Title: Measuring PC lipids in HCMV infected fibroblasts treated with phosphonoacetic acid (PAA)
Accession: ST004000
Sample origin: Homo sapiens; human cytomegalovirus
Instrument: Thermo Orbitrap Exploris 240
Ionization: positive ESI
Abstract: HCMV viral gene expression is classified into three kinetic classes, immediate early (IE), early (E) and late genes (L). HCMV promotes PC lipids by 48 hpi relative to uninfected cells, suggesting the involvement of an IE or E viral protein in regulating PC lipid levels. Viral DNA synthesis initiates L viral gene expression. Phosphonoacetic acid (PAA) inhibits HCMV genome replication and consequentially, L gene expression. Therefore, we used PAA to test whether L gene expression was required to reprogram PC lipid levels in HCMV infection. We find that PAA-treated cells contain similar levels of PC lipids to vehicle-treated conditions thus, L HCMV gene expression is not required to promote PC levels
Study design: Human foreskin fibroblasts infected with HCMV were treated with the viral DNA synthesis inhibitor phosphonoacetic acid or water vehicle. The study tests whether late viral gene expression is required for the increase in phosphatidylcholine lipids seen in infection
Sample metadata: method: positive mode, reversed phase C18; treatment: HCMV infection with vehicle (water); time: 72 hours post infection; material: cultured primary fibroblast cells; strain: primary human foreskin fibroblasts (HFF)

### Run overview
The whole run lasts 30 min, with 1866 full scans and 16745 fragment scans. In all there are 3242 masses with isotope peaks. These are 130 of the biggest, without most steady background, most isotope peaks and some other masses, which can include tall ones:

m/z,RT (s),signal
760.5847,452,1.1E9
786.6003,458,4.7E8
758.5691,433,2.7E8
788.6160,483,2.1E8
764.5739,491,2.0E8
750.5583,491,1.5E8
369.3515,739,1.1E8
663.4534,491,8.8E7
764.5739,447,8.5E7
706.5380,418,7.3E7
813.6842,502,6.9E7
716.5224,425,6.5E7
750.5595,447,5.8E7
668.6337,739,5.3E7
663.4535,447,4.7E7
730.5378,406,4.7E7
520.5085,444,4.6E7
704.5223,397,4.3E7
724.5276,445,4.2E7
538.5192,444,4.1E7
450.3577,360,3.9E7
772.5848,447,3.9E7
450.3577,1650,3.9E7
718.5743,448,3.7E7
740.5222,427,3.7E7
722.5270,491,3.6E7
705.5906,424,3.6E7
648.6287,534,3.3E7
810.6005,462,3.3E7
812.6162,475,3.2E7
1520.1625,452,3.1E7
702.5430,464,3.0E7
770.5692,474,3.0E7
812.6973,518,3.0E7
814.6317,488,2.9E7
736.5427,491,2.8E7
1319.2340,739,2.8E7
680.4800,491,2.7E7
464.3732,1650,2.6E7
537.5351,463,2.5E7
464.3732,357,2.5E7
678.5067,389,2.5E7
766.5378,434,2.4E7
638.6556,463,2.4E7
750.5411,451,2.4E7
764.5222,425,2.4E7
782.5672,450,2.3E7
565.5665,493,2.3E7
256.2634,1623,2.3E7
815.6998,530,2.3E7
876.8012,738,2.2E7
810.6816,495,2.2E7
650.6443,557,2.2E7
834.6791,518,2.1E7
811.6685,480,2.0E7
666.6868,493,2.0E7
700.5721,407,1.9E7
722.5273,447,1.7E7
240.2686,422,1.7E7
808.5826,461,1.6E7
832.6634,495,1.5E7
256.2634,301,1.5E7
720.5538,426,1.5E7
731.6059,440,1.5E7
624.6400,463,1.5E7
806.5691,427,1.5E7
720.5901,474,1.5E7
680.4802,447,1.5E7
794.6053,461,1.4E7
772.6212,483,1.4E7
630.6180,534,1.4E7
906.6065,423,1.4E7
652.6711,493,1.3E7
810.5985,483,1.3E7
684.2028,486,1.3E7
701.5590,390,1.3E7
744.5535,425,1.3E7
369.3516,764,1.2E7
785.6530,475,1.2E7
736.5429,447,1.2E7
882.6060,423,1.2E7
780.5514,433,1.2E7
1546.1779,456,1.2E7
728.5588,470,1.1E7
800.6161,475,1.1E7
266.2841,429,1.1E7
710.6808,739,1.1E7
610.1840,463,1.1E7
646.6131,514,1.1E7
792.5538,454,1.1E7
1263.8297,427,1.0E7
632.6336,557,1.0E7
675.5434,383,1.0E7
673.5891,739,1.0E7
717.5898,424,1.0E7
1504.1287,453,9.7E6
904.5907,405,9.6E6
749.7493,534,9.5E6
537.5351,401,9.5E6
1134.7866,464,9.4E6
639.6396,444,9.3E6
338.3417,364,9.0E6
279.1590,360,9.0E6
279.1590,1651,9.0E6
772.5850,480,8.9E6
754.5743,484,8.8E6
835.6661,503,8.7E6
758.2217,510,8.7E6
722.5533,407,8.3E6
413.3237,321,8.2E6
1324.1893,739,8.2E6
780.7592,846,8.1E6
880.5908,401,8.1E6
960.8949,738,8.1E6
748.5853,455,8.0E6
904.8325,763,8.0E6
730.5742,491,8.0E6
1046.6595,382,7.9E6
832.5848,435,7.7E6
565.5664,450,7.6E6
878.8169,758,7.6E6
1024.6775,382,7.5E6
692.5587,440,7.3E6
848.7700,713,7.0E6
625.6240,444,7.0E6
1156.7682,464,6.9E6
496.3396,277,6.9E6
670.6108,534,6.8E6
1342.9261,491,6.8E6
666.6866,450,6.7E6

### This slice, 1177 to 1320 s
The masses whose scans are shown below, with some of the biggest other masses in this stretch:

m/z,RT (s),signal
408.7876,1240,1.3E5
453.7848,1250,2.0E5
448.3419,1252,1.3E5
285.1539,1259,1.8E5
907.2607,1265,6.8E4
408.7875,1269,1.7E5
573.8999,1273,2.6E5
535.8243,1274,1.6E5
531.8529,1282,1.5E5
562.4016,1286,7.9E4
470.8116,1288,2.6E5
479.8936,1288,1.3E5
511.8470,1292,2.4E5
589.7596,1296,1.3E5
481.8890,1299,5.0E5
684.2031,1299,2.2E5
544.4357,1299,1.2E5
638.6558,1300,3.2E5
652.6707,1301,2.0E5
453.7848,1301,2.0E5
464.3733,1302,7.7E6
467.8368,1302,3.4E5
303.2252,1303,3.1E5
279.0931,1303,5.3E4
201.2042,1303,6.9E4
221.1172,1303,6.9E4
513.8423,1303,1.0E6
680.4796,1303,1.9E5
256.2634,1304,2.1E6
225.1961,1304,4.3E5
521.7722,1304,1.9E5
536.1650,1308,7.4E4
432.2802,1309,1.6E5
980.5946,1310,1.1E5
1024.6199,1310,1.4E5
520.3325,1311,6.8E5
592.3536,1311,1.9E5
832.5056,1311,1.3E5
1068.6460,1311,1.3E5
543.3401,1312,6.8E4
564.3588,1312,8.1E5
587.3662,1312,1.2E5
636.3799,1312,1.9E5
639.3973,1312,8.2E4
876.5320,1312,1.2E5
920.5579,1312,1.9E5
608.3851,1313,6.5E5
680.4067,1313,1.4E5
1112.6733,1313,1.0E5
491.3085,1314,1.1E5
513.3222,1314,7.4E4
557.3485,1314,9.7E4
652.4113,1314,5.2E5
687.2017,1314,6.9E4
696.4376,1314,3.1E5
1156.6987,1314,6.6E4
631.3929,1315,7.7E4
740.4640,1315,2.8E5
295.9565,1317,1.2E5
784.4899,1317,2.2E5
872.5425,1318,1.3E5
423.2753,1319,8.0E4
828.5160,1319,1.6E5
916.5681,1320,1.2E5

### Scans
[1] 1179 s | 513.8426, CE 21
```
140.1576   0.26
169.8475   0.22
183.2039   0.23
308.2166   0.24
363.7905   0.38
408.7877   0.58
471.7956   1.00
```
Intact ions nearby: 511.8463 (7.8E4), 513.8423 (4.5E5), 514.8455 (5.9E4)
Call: Likely inorganic or metal-containing ion. (p = 0.80)

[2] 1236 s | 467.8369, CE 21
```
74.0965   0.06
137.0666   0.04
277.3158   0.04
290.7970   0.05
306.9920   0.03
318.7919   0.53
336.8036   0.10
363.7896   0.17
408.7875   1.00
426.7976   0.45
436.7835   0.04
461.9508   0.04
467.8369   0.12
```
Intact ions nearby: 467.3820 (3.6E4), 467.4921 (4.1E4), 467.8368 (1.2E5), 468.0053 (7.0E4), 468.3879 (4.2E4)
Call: Likely inorganic or metal-containing ion. (p = 0.80) The spectrum may be mixed.

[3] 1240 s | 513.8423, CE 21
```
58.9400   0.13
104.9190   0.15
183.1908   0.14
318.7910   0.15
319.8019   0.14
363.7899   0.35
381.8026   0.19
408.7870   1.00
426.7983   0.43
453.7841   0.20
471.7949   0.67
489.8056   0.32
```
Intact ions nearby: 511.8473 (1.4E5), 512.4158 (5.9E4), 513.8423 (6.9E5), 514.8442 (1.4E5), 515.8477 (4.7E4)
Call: Likely inorganic or metal-containing ion. (p = 0.80)

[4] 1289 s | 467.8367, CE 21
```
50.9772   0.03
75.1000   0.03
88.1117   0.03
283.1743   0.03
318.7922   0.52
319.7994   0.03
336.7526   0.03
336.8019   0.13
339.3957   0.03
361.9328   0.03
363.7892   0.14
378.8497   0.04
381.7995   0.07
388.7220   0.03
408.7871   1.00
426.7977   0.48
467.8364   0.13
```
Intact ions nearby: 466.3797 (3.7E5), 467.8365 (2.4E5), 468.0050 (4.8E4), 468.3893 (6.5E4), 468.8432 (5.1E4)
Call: Likely inorganic or metal-containing ion. (p = 0.80)

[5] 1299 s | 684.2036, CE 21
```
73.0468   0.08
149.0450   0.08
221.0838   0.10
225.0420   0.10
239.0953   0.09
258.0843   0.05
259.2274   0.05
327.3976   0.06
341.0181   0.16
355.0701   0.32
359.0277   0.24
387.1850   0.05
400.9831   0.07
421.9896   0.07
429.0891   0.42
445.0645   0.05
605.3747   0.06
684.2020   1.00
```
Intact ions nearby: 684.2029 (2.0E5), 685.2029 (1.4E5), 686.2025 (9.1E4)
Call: Likely siloxane background ion. (p = 0.95)

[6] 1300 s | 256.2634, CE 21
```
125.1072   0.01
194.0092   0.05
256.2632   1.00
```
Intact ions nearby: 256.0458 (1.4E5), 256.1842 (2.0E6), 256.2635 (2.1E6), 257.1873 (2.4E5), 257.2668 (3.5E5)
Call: The ion is C16H34NO+. May be an in-source fragment. The spectrum may be mixed.

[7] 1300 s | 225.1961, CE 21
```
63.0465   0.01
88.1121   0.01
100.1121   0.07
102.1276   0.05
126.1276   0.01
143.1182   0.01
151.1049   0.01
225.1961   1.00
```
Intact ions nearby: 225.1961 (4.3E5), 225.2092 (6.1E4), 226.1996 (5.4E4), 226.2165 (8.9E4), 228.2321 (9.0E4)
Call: [M+H]+ of C13H24N2O: Dicyclohexylurea, O=C(NC1CCCCC1)NC1CCCCC1. (p = 0.92). Class: Organic carbonic acids and derivatives.
Assigned peaks: 225.1961 = C13H25N2O+ (precursor) | 143.1182 = C7H15N2O+ | 126.1276 = C8H16N+ | 102.1276 = C6H16N+ | 100.1121 = C6H14N+ | 88.1121 = C5H14N+
Candidates for C13H24N2O [M+H]+, with the chance of each: Dicyclohexylurea, O=C(NC1CCCCC1)NC1CCCCC1: 0.92 | other: 0.08

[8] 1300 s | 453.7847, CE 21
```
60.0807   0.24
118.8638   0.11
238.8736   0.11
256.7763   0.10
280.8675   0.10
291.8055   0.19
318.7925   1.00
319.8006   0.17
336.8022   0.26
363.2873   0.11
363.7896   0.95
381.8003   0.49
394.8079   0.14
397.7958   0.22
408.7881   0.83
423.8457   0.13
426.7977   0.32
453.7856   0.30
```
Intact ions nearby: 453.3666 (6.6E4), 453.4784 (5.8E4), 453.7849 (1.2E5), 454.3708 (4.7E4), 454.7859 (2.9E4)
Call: Likely inorganic or metal-containing ion. (p = 0.80) The spectrum may be mixed.

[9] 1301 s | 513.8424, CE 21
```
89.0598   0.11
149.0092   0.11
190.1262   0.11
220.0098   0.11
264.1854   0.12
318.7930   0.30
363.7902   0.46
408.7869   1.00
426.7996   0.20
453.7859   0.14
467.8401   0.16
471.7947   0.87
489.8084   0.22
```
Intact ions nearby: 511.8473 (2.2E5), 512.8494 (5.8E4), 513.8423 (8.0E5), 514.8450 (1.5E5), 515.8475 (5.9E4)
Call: Likely inorganic or metal-containing ion. (p = 0.80)

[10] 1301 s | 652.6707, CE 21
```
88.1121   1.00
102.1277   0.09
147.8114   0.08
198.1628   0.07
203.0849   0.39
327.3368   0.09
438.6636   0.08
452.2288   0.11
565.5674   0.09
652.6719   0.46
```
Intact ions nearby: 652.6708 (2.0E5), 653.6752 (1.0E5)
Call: Candidate ion formulas, none certain: C41H86N3O2+, score 0.35. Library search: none.

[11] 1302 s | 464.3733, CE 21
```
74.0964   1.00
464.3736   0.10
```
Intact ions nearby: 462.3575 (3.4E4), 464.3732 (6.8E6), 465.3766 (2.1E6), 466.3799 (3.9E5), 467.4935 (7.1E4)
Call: Best ion formula, uncertain: C28H50NO4+. (p = 0.78).
Assigned peaks: 464.3736 = C28H50NO4+ (precursor) | 74.0964 = C4H12N+

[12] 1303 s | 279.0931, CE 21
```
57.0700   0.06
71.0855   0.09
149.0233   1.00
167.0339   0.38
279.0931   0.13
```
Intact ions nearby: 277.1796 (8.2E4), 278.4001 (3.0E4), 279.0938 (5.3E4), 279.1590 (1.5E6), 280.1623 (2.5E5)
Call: Best ion formula, uncertain: C18H16OP+. The call may need more than this one scan. Some main peaks are unassigned, so the spectrum may be mixed. The spectrum may be mixed.

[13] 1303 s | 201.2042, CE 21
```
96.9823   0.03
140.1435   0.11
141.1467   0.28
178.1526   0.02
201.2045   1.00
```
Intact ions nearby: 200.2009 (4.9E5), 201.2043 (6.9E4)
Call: The ion is C12H26NO+. What was isolated is the M+1 isotope of that ion.

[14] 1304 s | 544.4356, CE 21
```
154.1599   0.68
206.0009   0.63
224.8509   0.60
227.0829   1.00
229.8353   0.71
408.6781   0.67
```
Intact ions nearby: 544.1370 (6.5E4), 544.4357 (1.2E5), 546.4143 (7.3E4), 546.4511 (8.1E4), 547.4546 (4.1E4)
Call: Best ion formula, uncertain: C34H58NO4+. This scan alone may not settle the call.

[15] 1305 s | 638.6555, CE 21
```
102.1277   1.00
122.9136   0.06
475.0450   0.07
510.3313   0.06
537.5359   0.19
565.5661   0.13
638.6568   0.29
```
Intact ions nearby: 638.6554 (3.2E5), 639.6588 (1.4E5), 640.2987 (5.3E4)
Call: Candidate ion formulas, none certain: C40H84N3O2+, score 0.48. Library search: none.

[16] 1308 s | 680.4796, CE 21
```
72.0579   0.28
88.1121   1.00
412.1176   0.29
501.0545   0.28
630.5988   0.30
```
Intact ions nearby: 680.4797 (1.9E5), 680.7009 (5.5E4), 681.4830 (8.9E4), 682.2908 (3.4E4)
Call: The ion is C42H67NO4P+. This ion alone may not settle the call. (p = 0.97)

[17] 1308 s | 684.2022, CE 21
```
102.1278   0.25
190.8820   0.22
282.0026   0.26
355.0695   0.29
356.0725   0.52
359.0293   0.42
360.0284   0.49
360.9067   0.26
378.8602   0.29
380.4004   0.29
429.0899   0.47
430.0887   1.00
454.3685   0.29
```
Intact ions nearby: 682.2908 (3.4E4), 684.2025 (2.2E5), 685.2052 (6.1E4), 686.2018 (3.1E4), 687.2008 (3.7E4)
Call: Likely siloxane background ion. This scan alone may not settle the call. (p = 0.93)

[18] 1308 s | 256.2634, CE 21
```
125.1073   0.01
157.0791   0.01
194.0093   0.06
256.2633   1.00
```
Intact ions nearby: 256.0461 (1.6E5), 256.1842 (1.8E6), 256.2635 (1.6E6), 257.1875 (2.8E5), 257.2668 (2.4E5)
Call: The ion is C16H34NO+. May be an in-source fragment. The spectrum may be mixed.

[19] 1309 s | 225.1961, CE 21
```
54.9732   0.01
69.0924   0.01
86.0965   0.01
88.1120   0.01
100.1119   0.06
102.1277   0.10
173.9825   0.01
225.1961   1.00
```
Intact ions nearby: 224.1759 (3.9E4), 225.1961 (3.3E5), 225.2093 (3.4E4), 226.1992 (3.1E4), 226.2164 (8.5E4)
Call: [M+H]+ of C13H24N2O: Dicyclohexylurea, O=C(NC1CCCCC1)NC1CCCCC1. (p = 0.91). Class: Organic carbonic acids and derivatives.
Assigned peaks: 225.1961 = C13H25N2O+ (precursor) | 102.1277 = C6H16N+ | 100.1119 = C6H14N+ | 88.1120 = C5H14N+ | 86.0965 = C5H12N+
Candidates for C13H24N2O [M+H]+, with the chance of each: Dicyclohexylurea, O=C(NC1CCCCC1)NC1CCCCC1: 0.91 | other: 0.09

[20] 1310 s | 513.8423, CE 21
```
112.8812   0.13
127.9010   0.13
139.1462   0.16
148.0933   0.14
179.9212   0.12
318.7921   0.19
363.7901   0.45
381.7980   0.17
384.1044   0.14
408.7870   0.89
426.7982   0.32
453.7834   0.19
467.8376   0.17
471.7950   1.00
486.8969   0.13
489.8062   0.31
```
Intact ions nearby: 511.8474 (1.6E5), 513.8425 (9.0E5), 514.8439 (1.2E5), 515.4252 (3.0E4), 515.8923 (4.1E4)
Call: Likely inorganic or metal-containing ion. (p = 0.80)

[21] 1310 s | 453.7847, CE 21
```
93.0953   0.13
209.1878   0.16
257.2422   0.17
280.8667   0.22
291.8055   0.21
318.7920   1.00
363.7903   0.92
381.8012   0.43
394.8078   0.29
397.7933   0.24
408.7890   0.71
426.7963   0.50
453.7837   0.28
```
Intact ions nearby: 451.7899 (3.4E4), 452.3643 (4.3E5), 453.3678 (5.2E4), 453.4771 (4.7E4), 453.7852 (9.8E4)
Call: Likely inorganic or metal-containing ion. (p = 0.80) The spectrum may be mixed.

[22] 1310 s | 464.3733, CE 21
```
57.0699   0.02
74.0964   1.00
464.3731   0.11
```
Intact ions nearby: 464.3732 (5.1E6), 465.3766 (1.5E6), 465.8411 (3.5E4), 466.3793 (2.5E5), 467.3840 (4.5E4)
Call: Best ion formula, uncertain: C28H50NO4+. (p = 0.71).
Assigned peaks: 464.3731 = C28H50NO4+ (precursor) | 74.0964 = C4H12N+

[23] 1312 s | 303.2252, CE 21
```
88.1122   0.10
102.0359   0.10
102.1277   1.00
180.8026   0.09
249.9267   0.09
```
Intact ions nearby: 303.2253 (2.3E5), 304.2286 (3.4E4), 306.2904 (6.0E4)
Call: No confident formula. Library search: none.

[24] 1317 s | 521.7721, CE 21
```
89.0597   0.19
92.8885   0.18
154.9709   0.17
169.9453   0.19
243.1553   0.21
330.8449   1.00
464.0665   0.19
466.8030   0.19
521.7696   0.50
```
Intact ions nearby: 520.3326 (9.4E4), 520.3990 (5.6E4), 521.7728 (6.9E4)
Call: Likely inorganic or metal-containing ion. (p = 0.65)

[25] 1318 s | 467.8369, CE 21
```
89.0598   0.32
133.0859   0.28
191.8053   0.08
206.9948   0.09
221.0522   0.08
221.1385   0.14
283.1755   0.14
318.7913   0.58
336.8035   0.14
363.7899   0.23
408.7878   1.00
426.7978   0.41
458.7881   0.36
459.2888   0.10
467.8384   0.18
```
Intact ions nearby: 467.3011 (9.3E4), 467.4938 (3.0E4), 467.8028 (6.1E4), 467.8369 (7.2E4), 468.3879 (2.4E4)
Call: Likely inorganic or metal-containing ion. (p = 0.80) The spectrum may be mixed.

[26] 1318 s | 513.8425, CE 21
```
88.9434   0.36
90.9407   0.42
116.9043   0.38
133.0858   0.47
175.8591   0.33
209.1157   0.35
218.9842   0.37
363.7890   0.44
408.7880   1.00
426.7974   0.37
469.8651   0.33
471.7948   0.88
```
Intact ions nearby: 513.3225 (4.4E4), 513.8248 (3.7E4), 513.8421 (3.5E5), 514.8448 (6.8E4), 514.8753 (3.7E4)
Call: Likely inorganic or metal-containing ion. (p = 0.65)

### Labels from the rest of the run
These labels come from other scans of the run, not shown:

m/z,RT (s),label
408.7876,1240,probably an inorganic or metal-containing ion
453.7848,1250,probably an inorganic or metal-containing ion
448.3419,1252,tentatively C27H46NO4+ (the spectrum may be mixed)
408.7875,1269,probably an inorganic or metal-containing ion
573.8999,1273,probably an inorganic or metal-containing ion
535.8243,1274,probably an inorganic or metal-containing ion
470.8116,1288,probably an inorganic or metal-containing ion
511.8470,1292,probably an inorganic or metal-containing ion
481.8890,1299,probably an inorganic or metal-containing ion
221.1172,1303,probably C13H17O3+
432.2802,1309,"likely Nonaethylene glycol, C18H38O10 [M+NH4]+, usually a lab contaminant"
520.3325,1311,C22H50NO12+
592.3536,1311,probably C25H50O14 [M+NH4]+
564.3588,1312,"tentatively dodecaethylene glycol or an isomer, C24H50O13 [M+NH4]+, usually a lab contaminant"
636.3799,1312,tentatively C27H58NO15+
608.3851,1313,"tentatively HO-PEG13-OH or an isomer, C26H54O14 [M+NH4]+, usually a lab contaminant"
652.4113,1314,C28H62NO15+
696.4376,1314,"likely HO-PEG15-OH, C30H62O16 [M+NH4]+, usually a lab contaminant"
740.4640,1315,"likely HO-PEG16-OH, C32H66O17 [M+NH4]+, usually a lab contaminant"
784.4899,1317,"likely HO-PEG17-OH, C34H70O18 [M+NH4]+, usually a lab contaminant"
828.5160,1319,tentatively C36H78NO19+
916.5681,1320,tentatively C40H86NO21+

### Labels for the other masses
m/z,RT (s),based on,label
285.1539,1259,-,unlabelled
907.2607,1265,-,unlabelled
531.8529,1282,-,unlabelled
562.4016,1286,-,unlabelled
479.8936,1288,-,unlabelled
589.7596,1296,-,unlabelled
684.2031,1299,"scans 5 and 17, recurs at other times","probably a siloxane background ion (perhaps background, or a peak's tail)"
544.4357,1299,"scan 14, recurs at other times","tentatively C34H58NO4+ (perhaps background, or a peak's tail)"
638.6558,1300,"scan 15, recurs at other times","unlabelled (perhaps background, or a peak's tail)"
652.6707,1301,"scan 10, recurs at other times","unlabelled (perhaps background, or a peak's tail)"
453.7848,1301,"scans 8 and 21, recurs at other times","probably an inorganic or metal-containing ion (perhaps background, or a peak's tail)"
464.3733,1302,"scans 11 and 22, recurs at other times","tentatively C28H50NO4+ (perhaps background, or a peak's tail)"
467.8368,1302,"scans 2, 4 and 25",probably an inorganic or metal-containing ion
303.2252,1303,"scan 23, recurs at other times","unlabelled (perhaps background, or a peak's tail)"
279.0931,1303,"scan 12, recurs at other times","tentatively C18H16OP+ (the spectrum may be mixed) (perhaps background, or a peak's tail)"
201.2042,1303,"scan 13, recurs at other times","perhaps an isotope peak of C12H26NO+ (perhaps background, or a peak's tail)"
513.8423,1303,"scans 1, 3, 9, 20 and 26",probably an inorganic or metal-containing ion
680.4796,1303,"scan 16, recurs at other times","probably C42H67NO4P+ (perhaps background, or a peak's tail)"
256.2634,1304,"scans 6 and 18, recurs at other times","probably C16H34NO+ (the spectrum may be mixed) (perhaps background, or a peak's tail)"
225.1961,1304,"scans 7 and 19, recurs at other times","Dicyclohexylurea, C13H24N2O [M+H]+, usually a lab contaminant (perhaps background, or a peak's tail)"
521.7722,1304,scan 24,probably an inorganic or metal-containing ion
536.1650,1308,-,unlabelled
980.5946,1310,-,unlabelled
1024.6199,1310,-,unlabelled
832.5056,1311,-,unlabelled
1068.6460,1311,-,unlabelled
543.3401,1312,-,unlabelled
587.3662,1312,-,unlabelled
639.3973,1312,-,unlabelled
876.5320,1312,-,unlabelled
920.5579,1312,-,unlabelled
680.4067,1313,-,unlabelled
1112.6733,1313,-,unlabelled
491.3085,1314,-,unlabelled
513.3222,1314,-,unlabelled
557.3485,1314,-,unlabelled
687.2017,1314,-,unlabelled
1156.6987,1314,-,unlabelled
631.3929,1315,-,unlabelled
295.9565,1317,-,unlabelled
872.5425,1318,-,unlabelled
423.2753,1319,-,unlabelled